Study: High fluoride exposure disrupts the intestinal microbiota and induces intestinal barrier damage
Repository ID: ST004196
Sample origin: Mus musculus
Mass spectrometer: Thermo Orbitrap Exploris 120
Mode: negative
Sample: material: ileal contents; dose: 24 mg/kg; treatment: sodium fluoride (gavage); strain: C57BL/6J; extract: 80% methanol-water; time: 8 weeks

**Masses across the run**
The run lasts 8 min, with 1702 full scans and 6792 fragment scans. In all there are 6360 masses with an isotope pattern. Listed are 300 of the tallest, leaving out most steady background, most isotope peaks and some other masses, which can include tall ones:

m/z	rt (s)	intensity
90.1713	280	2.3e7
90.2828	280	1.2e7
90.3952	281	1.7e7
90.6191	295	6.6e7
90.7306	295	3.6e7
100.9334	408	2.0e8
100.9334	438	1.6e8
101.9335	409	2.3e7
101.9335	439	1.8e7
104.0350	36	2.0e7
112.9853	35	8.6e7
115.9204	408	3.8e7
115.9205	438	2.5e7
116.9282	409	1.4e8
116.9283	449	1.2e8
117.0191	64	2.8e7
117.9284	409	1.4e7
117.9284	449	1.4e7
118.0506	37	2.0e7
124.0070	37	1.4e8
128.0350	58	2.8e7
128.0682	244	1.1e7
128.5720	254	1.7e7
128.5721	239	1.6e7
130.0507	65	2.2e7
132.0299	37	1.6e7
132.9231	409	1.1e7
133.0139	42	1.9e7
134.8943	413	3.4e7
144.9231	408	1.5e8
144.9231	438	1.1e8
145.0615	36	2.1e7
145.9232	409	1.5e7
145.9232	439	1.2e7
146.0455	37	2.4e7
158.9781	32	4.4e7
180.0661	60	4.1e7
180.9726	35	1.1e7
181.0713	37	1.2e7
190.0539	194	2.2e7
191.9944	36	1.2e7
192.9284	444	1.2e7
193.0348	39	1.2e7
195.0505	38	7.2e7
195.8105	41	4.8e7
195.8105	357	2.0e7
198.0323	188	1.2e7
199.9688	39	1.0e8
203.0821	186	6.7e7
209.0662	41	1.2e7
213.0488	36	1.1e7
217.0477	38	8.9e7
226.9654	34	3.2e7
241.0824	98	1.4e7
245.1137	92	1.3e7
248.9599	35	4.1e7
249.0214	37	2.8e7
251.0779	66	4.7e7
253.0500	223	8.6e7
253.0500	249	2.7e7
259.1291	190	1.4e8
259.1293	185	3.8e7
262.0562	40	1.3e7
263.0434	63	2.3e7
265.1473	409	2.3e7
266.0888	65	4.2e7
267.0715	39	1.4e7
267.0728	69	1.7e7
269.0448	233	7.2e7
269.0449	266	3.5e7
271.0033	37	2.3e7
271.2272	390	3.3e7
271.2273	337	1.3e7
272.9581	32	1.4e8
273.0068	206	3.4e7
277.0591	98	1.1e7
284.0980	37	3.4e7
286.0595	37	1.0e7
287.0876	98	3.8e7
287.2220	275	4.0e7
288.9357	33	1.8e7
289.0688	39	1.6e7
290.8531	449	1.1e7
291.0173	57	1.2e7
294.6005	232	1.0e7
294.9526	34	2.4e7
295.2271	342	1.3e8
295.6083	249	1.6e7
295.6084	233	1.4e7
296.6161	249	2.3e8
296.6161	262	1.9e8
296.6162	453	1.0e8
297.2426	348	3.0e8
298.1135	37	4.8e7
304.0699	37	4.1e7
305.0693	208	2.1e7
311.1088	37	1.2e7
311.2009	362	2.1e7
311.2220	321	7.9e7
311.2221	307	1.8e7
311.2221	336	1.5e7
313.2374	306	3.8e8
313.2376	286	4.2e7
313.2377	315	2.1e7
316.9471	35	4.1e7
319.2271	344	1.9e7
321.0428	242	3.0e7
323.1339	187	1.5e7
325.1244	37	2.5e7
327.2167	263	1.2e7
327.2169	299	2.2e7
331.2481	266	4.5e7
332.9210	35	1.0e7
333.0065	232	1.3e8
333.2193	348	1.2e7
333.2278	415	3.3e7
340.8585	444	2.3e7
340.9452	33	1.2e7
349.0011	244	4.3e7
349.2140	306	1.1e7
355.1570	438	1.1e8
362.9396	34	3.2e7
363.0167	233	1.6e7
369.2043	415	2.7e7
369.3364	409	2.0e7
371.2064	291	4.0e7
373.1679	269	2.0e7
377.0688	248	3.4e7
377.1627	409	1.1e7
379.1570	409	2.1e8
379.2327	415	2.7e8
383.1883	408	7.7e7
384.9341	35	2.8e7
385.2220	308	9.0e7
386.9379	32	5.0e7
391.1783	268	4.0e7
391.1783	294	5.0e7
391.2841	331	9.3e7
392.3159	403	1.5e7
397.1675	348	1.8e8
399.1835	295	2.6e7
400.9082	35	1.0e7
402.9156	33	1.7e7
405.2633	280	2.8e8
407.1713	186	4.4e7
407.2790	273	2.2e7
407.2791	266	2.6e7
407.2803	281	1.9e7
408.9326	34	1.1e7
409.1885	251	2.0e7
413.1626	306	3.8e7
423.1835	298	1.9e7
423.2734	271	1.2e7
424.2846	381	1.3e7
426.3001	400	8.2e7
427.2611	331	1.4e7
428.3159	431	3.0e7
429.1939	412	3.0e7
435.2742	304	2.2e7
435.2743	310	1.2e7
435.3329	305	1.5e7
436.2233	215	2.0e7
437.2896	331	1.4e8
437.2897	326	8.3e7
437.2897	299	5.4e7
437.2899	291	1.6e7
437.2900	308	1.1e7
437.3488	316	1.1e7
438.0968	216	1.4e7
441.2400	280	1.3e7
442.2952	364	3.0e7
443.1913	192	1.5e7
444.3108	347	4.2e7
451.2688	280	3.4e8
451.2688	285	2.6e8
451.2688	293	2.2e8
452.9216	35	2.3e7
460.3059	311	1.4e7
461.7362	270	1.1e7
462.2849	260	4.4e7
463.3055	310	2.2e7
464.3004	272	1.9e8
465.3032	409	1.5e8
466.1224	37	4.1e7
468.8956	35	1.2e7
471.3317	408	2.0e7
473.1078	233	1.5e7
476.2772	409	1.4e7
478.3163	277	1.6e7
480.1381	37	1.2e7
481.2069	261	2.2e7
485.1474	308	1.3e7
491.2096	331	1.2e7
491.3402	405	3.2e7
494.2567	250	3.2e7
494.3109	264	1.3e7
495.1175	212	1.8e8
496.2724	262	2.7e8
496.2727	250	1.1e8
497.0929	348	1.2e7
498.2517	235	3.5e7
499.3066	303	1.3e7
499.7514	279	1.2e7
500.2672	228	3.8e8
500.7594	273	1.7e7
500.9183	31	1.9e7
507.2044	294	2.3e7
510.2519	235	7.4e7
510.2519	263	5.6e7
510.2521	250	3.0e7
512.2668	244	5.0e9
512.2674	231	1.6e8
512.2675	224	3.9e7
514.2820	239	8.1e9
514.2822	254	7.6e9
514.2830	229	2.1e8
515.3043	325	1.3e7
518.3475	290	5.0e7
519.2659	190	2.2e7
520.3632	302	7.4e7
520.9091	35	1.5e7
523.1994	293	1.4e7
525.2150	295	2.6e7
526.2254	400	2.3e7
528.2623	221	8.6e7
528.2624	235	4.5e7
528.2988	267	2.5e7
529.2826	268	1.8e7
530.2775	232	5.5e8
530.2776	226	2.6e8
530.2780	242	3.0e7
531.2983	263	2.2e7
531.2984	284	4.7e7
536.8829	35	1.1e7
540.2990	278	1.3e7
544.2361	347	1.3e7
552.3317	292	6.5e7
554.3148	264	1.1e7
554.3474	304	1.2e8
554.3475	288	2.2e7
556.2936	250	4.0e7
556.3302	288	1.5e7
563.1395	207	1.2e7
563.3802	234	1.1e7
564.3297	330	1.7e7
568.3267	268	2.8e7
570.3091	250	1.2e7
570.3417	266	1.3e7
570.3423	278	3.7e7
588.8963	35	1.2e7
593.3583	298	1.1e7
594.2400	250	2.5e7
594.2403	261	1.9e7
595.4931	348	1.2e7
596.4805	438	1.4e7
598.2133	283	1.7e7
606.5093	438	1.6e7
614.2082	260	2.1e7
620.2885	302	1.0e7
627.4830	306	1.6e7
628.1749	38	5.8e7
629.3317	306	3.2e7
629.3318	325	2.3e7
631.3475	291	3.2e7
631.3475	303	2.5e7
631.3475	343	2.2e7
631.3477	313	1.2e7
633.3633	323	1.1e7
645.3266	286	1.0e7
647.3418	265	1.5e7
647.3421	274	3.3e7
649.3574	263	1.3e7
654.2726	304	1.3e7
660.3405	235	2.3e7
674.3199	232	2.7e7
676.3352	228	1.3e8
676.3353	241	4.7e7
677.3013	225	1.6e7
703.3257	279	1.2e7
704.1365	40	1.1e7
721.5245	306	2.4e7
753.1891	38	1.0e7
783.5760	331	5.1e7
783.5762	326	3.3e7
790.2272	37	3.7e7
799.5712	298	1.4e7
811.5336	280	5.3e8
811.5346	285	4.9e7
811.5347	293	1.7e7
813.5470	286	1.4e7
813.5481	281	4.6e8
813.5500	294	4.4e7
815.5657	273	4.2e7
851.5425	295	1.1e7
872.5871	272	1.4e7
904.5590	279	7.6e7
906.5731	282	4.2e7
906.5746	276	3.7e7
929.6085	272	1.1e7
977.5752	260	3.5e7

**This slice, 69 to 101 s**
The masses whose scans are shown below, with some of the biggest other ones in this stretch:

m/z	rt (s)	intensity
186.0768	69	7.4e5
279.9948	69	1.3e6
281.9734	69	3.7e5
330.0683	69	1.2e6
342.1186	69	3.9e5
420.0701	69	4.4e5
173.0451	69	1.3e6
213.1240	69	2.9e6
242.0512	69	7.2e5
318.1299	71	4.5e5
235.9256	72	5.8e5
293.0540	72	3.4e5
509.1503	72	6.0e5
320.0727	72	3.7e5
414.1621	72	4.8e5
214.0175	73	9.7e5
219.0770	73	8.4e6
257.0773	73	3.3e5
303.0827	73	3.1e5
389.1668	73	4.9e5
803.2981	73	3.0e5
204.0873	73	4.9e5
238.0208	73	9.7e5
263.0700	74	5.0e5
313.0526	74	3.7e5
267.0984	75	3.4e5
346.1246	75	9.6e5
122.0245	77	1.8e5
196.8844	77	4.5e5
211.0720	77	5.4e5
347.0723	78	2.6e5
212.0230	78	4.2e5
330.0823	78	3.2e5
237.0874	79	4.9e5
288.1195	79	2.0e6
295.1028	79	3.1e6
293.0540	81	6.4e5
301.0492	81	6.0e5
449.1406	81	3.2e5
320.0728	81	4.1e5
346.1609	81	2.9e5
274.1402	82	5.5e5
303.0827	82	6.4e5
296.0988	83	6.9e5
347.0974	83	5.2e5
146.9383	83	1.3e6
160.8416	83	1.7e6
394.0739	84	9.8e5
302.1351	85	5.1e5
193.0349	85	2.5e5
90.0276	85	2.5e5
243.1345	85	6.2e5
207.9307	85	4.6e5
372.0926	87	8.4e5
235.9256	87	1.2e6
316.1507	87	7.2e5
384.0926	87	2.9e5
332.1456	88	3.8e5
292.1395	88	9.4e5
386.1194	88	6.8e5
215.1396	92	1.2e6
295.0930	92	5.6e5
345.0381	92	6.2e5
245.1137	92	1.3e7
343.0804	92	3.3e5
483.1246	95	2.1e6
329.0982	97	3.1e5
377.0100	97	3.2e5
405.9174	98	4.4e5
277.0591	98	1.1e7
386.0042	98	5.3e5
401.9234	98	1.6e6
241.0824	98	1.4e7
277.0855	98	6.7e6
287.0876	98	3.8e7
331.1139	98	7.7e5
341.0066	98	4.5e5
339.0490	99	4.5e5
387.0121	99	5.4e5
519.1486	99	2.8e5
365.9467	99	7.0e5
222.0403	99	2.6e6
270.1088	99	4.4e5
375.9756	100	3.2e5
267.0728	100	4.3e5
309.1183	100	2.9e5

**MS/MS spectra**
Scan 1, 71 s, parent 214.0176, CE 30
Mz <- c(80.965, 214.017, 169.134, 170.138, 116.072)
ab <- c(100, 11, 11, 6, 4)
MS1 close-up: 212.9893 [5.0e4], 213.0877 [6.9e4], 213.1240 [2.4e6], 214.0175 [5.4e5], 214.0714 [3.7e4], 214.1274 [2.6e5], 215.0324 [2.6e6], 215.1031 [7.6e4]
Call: C8H8NO4S-; most likely C8H9NO4S as [M-H]-. No structure assigned. Estimated probability 0.98.
Peaks:
- 80.965 HO3S-
- 214.017 C8H8NO4S- precursor

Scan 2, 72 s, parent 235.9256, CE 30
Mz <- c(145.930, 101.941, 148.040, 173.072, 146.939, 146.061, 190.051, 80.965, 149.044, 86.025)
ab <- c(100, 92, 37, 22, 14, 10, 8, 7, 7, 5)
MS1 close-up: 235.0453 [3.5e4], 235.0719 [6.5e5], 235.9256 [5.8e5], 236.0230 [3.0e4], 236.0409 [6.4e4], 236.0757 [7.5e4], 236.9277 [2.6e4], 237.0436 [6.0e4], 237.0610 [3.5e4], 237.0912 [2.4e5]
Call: Likely inorganic or metal-containing ion. A better scan would help confirm this. Estimated probability 0.78.

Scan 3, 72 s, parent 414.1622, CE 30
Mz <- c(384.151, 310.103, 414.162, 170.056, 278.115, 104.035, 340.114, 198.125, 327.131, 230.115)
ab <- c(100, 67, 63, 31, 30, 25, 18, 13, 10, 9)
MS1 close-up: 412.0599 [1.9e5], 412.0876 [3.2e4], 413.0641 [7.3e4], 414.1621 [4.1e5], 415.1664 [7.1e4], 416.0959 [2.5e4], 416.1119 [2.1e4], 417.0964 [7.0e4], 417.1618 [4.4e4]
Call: Candidate ion formulas, none certain: C16H24N5O8- 0.63. Top candidate: [M-H]- of C16H25N5O8. Assuming C16H24N5O8-: peaks explained: 384.151 C15H22N5O7-, 340.114 C14H18N3O7-, 310.103 C13H16N3O6-, 278.115 C13H16N3O4-, 198.125 C9H16N3O2-, 170.056 C6H8N3O3-, 104.035 C3H6NO3-. Mass differences fit CH2O to 384.151.

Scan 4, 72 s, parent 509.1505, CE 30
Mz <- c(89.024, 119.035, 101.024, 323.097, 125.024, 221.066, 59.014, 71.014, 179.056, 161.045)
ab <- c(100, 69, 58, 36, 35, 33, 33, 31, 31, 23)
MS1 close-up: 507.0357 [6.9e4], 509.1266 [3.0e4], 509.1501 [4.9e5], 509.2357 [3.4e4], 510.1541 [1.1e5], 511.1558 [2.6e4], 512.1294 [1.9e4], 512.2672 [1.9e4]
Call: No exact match. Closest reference: a known compound, Cc1occc(=O)c1OC1OC(COC2OCC(O)(CO)C2O)C(O)C(O)C1O ([M+CH3COO]- 479.1406), shifted by +30.0106 (+CH2O). Formula C18H26O13, [M+CH3COO]-. The scaffold is a hypothesis.
Peaks:
- 59.014 C2H3O2-
- 71.014 C3H3O2-
- 89.024 C3H5O3-
- 101.024 C4H5O3-
- 119.035 C4H7O4-
- 125.024 C6H5O3-
- 161.045 C6H9O5-
- 179.056 C6H11O6-
- 221.066 C8H13O7-
- 323.097 C12H19O10-

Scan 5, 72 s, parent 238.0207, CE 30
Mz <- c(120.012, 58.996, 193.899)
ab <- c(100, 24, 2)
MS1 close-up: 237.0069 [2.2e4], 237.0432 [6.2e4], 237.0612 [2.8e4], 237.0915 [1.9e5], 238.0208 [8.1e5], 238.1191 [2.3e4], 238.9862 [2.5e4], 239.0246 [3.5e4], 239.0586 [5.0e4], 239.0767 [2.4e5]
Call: C7H12NO4S2-; most likely C7H13NO4S2 as [M-H]-. No structure assigned. Estimated probability 0.98. Class: Carboxylic acids and derivatives.
Structure candidates for C7H13NO4S2 [M-H]-, most likely first:
- CSC(CC(=O)O)SCC(N)C(=O)O (in silico) (13%)
- NC(CSCSCCC(=O)O)C(=O)O (in silico) (6%)
- COC(=O)CCSSCC(N)C(=O)O (in silico) (3%)
- none of these (78%)
Peaks:
- 58.996 C2H3S-
- 120.012 C3H6NO2S-

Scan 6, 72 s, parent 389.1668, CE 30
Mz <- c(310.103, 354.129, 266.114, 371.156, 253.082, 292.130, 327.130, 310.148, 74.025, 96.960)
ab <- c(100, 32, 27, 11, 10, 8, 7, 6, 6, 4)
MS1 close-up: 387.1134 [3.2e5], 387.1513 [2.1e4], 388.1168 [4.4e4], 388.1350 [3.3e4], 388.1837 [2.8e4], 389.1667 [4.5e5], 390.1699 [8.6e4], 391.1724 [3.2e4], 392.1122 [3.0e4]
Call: C15H25N4O8-; most likely C15H26N4O8 as [M-H]-. No structure assigned. Estimated probability 0.99. Class: Polypeptides.
Peaks:
- 74.025 C2H4NO2-
- 253.082 C11H13N2O5-
- 266.114 C12H16N3O4-
- 292.130 C14H18N3O4-
- 310.103 C13H16N3O6-
- 327.130 C13H19N4O6-
- 354.129 C15H20N3O7-
- 371.156 C15H23N4O7-

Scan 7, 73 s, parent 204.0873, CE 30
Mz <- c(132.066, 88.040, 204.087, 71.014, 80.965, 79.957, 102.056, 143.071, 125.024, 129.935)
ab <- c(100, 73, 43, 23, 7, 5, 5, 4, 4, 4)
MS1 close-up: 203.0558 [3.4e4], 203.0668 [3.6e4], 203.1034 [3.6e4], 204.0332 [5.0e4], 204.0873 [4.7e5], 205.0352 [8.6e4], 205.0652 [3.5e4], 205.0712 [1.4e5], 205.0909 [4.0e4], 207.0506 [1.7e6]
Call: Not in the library, but it fragments like pantothenic acid (CC(C)(CO)C(O)C(=O)NCCC(=O)O) offset by -14.0157 = -CH2. Likely C8H15NO5, observed as [M-H]-. Treat the relationship as a lead only.
Peaks:
- 71.014 C3H3O2-
- 88.040 C3H6NO2-
- 102.056 C4H8NO2-
- 132.066 C5H10NO3-
- 204.087 C8H14NO5- precursor

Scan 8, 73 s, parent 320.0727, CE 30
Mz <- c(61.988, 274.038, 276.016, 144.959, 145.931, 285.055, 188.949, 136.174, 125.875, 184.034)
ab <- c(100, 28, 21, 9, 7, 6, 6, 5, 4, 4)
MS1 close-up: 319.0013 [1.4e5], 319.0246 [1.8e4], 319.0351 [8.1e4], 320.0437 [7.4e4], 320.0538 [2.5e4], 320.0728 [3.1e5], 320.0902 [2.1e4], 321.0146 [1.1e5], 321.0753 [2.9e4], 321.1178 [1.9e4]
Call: Candidate ion formulas, none certain: C10H14N3O9- 0.37.

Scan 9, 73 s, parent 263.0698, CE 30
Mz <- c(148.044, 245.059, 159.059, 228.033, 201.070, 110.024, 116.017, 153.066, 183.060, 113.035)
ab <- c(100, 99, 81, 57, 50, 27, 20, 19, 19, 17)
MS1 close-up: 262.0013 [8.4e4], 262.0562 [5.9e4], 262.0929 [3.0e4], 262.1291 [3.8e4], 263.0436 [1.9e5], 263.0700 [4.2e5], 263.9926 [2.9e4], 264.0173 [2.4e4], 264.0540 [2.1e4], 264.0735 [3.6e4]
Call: C9H15N2O5S-; most likely C9H16N2O5S as [M-H]-. No structure assigned. Estimated probability 1.00. Class: Carboxylic acids and derivatives.
Structure candidates for C9H16N2O5S [M-H]-, most likely first:
- Asp-Met, CSCCC(NC(=O)C(N)CC(=O)O)C(=O)O (48%)
- none of these (52%)
Peaks:
- 110.024 C5H4NO2-
- 113.035 C4H5N2O2-
- 116.017 C4H6NOS-
- 148.044 C5H10NO2S-
- 153.066 C7H9N2O2-
- 159.059 C6H11N2OS-
- 183.060 C8H11N2OS-
- 201.070 C8H13N2O2S-
- 228.033 C9H10NO4S-
- 245.059 C9H13N2O4S-

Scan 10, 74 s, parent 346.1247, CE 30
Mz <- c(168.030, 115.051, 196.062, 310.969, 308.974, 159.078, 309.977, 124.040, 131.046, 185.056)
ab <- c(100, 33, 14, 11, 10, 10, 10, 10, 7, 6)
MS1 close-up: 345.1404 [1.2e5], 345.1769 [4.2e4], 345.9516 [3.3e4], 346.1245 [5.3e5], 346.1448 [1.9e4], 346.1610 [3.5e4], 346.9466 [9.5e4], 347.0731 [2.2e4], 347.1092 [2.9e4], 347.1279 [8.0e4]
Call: C13H20N3O8-; most likely C13H21N3O8 as [M-H]-. No structure assigned. Estimated probability 0.96.
Structure candidates for C13H21N3O8 [M-H]-, most likely first:
- CC(=O)NC(C(=O)NC(CC(=O)O)C(=O)NC(C)C(=O)O)C(C)O (in silico) (20%)
- none of these (80%)
Peaks:
- 115.051 C4H7N2O2-
- 124.040 C6H6NO2-
- 131.046 C4H7N2O3-
- 159.078 C6H11N2O3-
- 168.030 C7H6NO4-
- 185.056 C7H9N2O4-
- 196.062 C9H10NO4-

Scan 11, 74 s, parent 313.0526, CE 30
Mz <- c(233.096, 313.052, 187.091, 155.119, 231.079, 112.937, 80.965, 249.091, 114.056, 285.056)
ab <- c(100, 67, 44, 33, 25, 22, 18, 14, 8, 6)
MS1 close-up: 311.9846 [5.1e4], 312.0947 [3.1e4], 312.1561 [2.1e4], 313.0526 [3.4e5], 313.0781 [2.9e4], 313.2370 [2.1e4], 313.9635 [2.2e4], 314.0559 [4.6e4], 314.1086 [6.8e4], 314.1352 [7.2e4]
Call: C9H17N2O6S2-; most likely C9H18N2O6S2 as [M-H]-. No structure assigned. Estimated probability 0.99. Class: Carboxylic acids and derivatives.
Peaks:
- 80.965 HO3S-
- 112.937 HO3S2-
- 114.056 C5H8NO2-
- 155.119 C8H15N2O-
- 187.091 C8H15N2OS-
- 233.096 C9H17N2O3S-
- 249.091 C9H17N2O4S-
- 313.052 C9H17N2O6S2- precursor

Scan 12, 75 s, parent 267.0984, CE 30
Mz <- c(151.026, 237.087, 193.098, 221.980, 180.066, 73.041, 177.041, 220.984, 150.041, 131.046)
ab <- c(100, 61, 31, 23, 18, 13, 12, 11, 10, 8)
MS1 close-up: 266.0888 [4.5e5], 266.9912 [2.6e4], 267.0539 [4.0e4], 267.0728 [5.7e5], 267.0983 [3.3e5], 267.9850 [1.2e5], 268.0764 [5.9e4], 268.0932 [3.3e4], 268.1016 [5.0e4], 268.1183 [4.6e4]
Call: Ion formula C12H15N2O5-; adduct and structure open. The spectrum may be mixed.

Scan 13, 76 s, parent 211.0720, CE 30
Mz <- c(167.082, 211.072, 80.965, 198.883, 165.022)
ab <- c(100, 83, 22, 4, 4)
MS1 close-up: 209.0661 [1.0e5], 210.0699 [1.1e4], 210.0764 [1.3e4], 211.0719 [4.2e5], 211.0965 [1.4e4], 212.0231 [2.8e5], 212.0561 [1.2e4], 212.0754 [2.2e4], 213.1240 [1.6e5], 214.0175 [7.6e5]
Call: C9H11N2O4-; most likely C9H12N2O4 as [M-H]-. No structure assigned. Estimated probability 0.99.
Peaks:
- 167.082 C8H11N2O2-
- 211.072 C9H11N2O4- precursor

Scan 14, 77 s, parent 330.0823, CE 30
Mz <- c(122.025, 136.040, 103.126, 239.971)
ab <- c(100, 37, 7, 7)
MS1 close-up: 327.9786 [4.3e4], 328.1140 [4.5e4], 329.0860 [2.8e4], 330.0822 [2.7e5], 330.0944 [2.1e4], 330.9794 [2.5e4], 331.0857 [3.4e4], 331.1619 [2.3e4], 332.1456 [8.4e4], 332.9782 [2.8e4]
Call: Ion formula C13H16NO9-; adduct and structure open. Estimated probability 0.95.
Peaks:
- 122.025 C6H4NO2-
- 136.040 C7H6NO2-

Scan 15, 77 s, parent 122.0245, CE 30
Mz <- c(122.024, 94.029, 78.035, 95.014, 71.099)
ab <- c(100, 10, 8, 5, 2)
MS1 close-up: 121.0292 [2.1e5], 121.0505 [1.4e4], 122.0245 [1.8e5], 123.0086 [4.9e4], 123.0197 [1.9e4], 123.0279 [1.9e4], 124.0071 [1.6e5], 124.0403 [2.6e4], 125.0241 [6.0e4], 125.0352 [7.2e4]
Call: C6H4NO2-; most likely C6H5NO2 as [M-H]-. No structure assigned. Estimated probability 0.99.
Structure candidates for C6H5NO2 [M-H]-, most likely first:
- O=C1C=CC(=NO)C=C1 (19%)
- 2-hydroxy-4-iminocyclohexa-2,5-dien-1-one, N=C1C=CC(=O)C(O)=C1 (9%)
- nicotinic acid, O=C(O)c1cccnc1 (6%)
- 5-iminocyclohex-2-ene-1,4-dione, N=C1CC(=O)C=CC1=O (3%)
- none of these (63%)
Peaks:
- 78.035 C5H4N-
- 94.029 C5H4NO-
- 95.014 C5H3O2-
- 122.024 C6H4NO2- precursor

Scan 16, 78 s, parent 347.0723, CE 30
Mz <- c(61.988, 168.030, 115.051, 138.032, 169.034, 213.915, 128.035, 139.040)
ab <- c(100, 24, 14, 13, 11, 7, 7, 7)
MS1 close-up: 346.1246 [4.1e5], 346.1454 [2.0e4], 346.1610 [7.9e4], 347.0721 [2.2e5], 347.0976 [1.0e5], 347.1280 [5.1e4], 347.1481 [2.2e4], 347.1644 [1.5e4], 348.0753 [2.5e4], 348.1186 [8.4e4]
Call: Level 4: C12H15N2O10-.
Peaks:
- 115.051 C4H7N2O2-
- 128.035 C5H6NO3-
- 138.032 C7H6O3-•
- 139.040 C7H7O3-
- 168.030 C7H6NO4-

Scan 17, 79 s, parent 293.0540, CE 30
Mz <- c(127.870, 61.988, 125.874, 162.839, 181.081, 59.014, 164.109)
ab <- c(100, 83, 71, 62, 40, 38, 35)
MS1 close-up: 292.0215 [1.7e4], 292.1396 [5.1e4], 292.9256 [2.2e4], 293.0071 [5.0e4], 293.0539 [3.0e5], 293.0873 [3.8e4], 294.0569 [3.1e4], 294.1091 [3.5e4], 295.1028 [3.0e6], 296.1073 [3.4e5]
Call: Ion formula C10H14ClN2O6-; adduct and structure open. A better scan would help confirm this. Some main peaks are unassigned, so the spectrum may be mixed.

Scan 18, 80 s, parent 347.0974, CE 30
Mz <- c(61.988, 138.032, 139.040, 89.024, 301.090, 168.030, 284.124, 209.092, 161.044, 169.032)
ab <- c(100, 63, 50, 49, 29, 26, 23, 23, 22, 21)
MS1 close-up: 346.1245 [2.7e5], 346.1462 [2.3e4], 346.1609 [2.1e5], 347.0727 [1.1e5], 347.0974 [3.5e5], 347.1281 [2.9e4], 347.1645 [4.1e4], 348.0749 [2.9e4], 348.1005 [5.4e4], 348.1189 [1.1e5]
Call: Ion formula C14H19O10-; adduct and structure open. A better scan would help confirm this. Some main peaks are unassigned, so the spectrum may be mixed.

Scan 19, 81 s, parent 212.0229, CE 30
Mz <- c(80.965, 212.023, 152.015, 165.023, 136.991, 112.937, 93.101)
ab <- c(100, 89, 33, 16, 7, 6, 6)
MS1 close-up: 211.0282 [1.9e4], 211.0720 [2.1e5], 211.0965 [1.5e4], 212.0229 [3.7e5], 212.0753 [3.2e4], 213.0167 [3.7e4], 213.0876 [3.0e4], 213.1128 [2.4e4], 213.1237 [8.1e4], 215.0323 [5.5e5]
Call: C5H10NO6S-; most likely C5H11NO6S as [M-H]-. No structure assigned. Estimated probability 0.99.
Peaks:
- 80.965 HO3S-
- 136.991 C3H5O4S-
- 212.023 C5H10NO6S- precursor

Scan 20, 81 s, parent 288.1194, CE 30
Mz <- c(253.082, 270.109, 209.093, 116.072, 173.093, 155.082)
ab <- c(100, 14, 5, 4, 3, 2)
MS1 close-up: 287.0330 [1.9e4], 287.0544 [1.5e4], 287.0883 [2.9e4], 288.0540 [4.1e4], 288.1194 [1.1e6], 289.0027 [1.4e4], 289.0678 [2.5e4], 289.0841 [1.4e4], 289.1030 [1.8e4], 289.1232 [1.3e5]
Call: Tentatively Asp-Gly-Val, CC(C)C(NC(=O)CNC(=O)C(N)CC(=O)O)C(=O)O or a related isomer (C11H19N3O6, [M-H]-). Estimated probability 0.68. Class: Polypeptides.
Peaks:
- 209.093 C10H13N2O3-
- 253.082 C11H13N2O5-
- 270.109 C11H16N3O5-

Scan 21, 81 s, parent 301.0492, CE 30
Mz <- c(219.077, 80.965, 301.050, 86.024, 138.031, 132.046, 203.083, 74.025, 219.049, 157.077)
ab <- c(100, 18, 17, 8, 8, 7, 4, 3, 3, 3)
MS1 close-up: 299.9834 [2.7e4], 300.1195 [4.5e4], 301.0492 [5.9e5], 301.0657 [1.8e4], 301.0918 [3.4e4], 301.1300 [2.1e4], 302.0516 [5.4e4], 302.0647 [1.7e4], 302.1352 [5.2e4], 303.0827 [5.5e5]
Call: Tentative composition C11H13N2O6S-. Estimated probability 0.57.
Peaks:
- 80.965 HO3S-
- 86.024 C3H4NO2-
- 132.046 C8H6NO-
- 219.077 C11H11N2O3-
- 301.050 C11H13N2O6S- precursor

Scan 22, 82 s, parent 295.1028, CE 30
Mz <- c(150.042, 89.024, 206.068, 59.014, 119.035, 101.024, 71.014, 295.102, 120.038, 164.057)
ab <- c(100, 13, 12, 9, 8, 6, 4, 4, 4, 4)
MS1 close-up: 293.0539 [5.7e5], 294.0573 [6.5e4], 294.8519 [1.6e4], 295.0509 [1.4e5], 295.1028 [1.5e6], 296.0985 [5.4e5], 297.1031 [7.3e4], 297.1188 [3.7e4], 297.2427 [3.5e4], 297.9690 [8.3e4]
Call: Ion formula C11H19O9-; adduct and structure open. A better scan would help confirm this. Some main peaks are unassigned, so the spectrum may be mixed.

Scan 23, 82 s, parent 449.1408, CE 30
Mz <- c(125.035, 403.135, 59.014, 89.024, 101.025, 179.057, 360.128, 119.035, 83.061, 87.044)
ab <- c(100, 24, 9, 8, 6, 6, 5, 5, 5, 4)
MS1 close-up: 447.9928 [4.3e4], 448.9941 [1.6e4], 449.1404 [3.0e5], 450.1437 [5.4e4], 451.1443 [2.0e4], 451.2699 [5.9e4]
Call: Tentative composition C17H25N2O12-. Estimated probability 0.66.
Peaks:
- 59.014 C2H3O2-
- 83.061 C4H7N2-
- 89.024 C3H5O3-
- 101.025 C4H5O3-
- 119.035 C4H7O4-
- 125.035 C5H5N2O2-
- 179.057 C6H11O6-
- 403.135 C16H23N2O10-

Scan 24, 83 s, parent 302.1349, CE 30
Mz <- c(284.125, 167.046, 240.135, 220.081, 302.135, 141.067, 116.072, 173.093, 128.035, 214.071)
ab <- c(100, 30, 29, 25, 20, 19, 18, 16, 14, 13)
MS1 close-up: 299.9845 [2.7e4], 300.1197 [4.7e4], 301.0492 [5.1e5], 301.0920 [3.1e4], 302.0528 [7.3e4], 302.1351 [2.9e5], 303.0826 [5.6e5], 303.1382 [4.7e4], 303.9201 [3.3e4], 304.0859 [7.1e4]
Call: Tentatively Glu-Gly-Val, CC(C)C(NC(=O)CNC(=O)C(N)CCC(=O)O)C(=O)O or a related isomer (C12H21N3O6, [M-H]-). Estimated probability 0.51.
Structure candidates for C12H21N3O6 [M-H]-, most likely first:
- Glu-Gly-Val, CC(C)C(NC(=O)CNC(=O)C(N)CCC(=O)O)C(=O)O (34%)
- none of these (66%)
Peaks:
- 116.072 C5H10NO2-
- 128.035 C5H6NO3-
- 141.067 C6H9N2O2-
- 167.046 C7H7N2O3-
- 173.093 C7H13N2O3-
- 214.071 C9H12NO5-
- 240.135 C11H18N3O3-
- 284.125 C12H18N3O5-
- 302.135 C12H20N3O6- precursor

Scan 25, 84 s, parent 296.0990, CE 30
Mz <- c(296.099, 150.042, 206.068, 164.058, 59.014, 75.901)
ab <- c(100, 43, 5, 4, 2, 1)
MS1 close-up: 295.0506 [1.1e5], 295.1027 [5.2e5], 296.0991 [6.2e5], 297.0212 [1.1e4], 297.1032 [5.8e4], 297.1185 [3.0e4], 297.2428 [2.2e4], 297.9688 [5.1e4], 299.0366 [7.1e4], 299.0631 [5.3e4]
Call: C11H14N5O5-; most likely C11H15N5O5 as [M-H]-. No structure assigned. Estimated probability 1.00. Class: Purine nucleosides.
Peaks:
- 150.042 C5H4N5O-
- 164.058 C6H6N5O-
- 206.068 C8H8N5O2-
- 296.099 C11H14N5O5- precursor

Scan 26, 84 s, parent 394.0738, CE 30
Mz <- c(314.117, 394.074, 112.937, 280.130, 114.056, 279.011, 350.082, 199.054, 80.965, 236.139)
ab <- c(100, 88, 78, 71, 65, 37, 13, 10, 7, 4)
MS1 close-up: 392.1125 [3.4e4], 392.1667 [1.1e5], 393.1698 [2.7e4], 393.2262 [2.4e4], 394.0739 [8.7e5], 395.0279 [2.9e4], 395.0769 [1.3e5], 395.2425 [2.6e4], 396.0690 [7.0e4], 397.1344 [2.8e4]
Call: Ion formula C13H20N3O7S2-; adduct and structure open. Estimated probability 1.00.
Peaks:
- 80.965 HO3S-
- 112.937 HO3S2-
- 114.056 C5H8NO2-
- 199.054 C8H11N2O2S-
- 236.139 C12H18N3O2-
- 279.011 C8H11N2O5S2-
- 280.130 C13H18N3O4-
- 314.117 C13H20N3O4S-
- 394.074 C13H20N3O7S2- precursor

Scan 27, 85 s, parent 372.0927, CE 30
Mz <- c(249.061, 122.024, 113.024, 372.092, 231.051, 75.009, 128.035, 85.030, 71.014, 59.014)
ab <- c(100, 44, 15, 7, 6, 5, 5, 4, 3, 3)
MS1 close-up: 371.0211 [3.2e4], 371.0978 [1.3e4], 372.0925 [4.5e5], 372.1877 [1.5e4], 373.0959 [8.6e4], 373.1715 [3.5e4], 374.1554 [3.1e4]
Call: Ion formula C15H18NO10-; adduct and structure open. Estimated probability 1.00. Class: Organooxygen compounds.
Peaks:
- 75.009 C2H3O3-
- 85.030 C4H5O2-
- 113.024 C5H5O3-
- 122.024 C6H4NO2-
- 128.035 C5H6NO3-
- 231.051 C9H11O7-
- 249.061 C9H13O8-
- 372.092 C15H18NO10- precursor

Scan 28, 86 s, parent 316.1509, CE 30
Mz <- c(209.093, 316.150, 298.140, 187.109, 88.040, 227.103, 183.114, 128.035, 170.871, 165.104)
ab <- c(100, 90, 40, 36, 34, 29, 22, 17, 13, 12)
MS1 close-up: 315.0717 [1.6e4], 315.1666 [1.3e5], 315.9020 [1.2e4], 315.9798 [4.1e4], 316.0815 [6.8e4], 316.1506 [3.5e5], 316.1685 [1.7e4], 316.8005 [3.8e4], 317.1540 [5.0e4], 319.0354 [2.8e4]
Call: C13H22N3O6-; most likely C13H23N3O6 as [M-H]-. No structure assigned. Estimated probability 0.99.
Structure candidates for C13H23N3O6 [M-H]-, most likely first:
- Glu-Val-Ala, CC(NC(=O)C(NC(=O)C(N)CCC(=O)O)C(C)C)C(=O)O (34%)
- none of these (66%)
Peaks:
- 88.040 C3H6NO2-
- 128.035 C5H6NO3-
- 165.104 C9H13N2O-
- 183.114 C9H15N2O2-
- 187.109 C8H15N2O3-
- 209.093 C10H13N2O3-
- 227.103 C10H15N2O4-
- 298.140 C13H20N3O5-
- 316.150 C13H22N3O6- precursor

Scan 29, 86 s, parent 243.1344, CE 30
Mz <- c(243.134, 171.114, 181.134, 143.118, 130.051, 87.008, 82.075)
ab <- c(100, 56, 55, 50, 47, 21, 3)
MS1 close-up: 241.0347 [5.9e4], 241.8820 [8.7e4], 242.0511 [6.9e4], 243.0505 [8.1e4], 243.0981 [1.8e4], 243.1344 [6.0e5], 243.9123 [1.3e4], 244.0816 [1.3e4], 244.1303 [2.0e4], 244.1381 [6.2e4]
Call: C11H19N2O4-; most likely C11H20N2O4 as [M-H]-. No structure assigned. Estimated probability 1.00. Class: Carboxylic acids and derivatives.
Structure candidates for C11H20N2O4 [M-H]-, most likely first:
- CC(C)CC(N)C(=O)N1CC(O)CC1C(=O)O (30%)
- isoleucyl-hydroxyproline, CCC(C)C(N)C(=O)N1CC(O)CC1C(=O)O (24%)
- none of these (46%)
Peaks:
- 87.008 C3H3O3-
- 130.051 C5H8NO3-
- 143.118 C7H15N2O-
- 171.114 C8H15N2O2-
- 181.134 C10H17N2O-
- 243.134 C11H19N2O4- precursor

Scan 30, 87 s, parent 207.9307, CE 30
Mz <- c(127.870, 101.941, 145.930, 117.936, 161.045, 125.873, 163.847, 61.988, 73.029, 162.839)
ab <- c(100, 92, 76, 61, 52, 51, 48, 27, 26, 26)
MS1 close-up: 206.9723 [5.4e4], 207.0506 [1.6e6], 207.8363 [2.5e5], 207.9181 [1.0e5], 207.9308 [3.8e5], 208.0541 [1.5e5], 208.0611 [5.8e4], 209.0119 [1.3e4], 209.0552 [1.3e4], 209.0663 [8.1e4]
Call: Likely inorganic or metal-containing ion. Estimated probability 0.80. The spectrum may be mixed.

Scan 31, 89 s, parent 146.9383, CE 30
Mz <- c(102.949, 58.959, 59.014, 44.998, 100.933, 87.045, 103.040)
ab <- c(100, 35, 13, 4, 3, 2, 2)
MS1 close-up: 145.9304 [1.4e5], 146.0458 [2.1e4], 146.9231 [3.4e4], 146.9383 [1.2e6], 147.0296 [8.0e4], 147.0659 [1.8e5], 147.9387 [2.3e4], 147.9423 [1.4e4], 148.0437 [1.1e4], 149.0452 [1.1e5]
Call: Reads as iron adduct ion (FeC2H3O4-). Estimated probability 0.97.

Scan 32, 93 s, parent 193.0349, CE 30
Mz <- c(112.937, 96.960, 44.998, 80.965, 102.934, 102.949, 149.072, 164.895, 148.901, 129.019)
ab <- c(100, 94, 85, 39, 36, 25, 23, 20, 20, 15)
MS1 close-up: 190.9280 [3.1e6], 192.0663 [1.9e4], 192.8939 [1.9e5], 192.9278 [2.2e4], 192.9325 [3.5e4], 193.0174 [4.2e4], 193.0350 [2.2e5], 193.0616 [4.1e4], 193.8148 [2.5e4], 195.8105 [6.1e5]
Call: Tentative composition C6H9O7-. Some main peaks are unassigned, so the spectrum may be mixed. The spectrum may be mixed.

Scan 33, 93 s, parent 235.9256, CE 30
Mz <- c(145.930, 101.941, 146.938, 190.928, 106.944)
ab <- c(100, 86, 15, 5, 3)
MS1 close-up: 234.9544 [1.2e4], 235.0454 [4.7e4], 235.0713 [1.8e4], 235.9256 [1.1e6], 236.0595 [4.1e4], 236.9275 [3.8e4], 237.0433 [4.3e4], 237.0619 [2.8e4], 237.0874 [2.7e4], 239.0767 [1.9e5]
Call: Likely inorganic or metal-containing ion. Estimated probability 0.80.

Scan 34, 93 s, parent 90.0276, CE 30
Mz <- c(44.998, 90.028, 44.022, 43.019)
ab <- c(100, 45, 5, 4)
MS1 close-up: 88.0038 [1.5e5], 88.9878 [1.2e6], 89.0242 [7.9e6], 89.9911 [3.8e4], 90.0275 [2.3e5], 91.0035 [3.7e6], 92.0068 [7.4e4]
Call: Ion formula C3H5O3-; adduct and structure open. What was isolated is the M+1 isotope of that ion. Estimated probability 0.97.

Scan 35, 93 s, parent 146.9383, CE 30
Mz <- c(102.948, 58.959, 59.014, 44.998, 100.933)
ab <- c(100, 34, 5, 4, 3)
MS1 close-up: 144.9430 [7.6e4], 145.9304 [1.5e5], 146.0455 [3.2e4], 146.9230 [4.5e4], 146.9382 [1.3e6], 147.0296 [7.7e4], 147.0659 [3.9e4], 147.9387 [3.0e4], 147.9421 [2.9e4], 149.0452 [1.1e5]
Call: Reads as iron adduct ion (FeC2H3O4-). Estimated probability 0.97.

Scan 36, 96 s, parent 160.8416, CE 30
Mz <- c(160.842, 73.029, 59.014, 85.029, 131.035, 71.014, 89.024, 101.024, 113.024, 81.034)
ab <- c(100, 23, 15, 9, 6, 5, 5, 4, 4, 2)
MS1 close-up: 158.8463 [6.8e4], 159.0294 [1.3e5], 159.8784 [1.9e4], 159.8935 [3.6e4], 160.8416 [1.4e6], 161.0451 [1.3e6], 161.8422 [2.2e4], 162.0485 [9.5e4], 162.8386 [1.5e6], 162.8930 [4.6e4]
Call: No confident match or formula.

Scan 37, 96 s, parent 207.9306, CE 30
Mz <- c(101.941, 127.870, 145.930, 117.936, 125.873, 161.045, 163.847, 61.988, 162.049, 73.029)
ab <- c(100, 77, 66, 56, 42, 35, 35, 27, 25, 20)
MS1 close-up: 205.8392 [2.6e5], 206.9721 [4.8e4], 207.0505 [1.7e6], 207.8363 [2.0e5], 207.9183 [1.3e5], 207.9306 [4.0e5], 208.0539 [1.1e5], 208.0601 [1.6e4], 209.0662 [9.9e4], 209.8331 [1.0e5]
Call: Likely inorganic or metal-containing ion. Estimated probability 0.80. The spectrum may be mixed.

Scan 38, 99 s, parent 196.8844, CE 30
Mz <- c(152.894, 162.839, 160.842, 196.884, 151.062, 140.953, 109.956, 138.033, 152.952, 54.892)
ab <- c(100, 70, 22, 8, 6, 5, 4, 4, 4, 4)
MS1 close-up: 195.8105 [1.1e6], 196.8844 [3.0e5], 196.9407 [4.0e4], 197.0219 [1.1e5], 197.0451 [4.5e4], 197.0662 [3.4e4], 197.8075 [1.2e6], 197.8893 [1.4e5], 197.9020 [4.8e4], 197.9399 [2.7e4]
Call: Likely inorganic or metal-containing ion. Estimated probability 0.80.

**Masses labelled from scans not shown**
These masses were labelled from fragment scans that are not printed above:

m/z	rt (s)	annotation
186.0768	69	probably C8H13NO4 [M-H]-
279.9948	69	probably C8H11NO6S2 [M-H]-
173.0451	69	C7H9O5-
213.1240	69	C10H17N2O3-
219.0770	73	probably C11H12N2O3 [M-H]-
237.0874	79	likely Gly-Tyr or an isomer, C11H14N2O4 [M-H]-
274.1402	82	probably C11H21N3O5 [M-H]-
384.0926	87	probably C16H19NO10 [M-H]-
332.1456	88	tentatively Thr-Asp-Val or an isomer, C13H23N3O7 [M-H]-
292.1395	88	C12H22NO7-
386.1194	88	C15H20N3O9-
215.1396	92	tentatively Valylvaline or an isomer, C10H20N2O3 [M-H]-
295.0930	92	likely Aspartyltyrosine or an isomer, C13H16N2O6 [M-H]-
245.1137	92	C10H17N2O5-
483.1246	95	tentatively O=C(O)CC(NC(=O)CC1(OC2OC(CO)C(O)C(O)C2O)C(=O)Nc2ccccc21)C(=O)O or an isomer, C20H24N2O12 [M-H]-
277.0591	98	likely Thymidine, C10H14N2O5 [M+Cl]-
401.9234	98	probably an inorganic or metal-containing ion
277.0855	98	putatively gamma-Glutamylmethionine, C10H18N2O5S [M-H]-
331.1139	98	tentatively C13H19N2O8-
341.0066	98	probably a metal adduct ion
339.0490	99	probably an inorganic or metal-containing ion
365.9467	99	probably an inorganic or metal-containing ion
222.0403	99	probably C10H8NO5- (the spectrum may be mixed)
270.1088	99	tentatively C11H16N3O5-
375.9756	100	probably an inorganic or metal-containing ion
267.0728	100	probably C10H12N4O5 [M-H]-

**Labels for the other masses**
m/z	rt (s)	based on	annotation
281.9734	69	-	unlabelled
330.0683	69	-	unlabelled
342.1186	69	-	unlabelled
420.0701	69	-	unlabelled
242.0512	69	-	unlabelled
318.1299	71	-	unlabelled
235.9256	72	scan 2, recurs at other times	probably an inorganic or metal-containing ion (perhaps background, or a peak's tail)
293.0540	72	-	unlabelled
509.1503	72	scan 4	probably C18H26O13 [M+CH3COO]-
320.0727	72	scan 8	unlabelled
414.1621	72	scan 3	unlabelled
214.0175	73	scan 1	probably C8H9NO4S [M-H]-
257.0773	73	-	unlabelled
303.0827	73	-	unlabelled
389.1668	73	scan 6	probably C15H26N4O8 [M-H]-
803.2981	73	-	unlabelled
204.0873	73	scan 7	probably C8H15NO5 [M-H]-
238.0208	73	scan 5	probably C7H13NO4S2 [M-H]-
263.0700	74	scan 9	probably C9H16N2O5S [M-H]-
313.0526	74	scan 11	probably C9H18N2O6S2 [M-H]-
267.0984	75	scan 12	probably C12H15N2O5- (the spectrum may be mixed)
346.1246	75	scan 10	probably C13H21N3O8 [M-H]-
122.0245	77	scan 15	probably C6H5NO2 [M-H]-
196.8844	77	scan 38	probably an inorganic or metal-containing ion
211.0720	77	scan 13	probably C9H12N2O4 [M-H]-
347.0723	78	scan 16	C12H15N2O10-
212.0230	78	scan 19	probably C5H11NO6S [M-H]-
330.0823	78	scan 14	C13H16NO9-
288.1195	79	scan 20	tentatively Asp-Gly-Val or an isomer, C11H19N3O6 [M-H]-
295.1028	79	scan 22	probably C11H19O9- (the spectrum may be mixed)
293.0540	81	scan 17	probably C10H14ClN2O6- (the spectrum may be mixed), which with 303.0827 and 320.0728 fits [M+Cl]- of C10H14N2O6
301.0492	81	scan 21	tentatively C11H13N2O6S-
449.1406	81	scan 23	tentatively C17H25N2O12-
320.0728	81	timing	probably [M+NO3]- of the molecule that gives 293.0540 (C10H14N2O6)
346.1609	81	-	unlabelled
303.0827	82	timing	probably [M+HCOO]- of the molecule that gives 293.0540 (C10H14N2O6)
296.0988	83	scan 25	probably C11H15N5O5 [M-H]-
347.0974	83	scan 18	probably C14H19O10- (the spectrum may be mixed)
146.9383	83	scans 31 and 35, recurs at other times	probably an iron adduct ion (perhaps background, or a peak's tail)
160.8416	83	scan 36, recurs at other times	unlabelled (perhaps background, or a peak's tail)
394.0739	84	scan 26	C13H20N3O7S2-
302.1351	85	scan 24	tentatively Glu-Gly-Val or an isomer, C12H21N3O6 [M-H]-
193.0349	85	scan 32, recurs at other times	tentatively C6H9O7- (the spectrum may be mixed) (perhaps background, or a peak's tail)
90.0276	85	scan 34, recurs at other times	perhaps an isotope peak of C3H5O3- (perhaps background, or a peak's tail)
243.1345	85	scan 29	probably C11H20N2O4 [M-H]-
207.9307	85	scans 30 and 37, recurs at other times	probably an inorganic or metal-containing ion (perhaps background, or a peak's tail)
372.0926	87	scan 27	C15H18NO10-
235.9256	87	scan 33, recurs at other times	probably an inorganic or metal-containing ion (perhaps background, or a peak's tail)
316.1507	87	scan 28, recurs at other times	probably C13H23N3O6 [M-H]- (perhaps background, or a peak's tail)
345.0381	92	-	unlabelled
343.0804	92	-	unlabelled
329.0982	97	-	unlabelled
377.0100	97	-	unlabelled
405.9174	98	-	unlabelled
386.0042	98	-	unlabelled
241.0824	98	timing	probably [M-H]- of the molecule that gives 277.0591 (likely Thymidine)
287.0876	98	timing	probably [M+HCOO]- of the molecule that gives 277.0591 (likely Thymidine)
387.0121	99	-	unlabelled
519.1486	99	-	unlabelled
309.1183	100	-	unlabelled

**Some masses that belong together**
- At 81 s, 3 masses probably come from one molecule, C10H14N2O6: 293.0540 [M+Cl]-, 303.0827 [M+HCOO]- and 320.0728 [M+NO3]-.
- At 98 s, 3 masses probably come from one molecule, likely Thymidine (C10H14N2O5): 277.0591 [M+Cl]-, 241.0824 [M-H]- and 287.0876 [M+HCOO]-.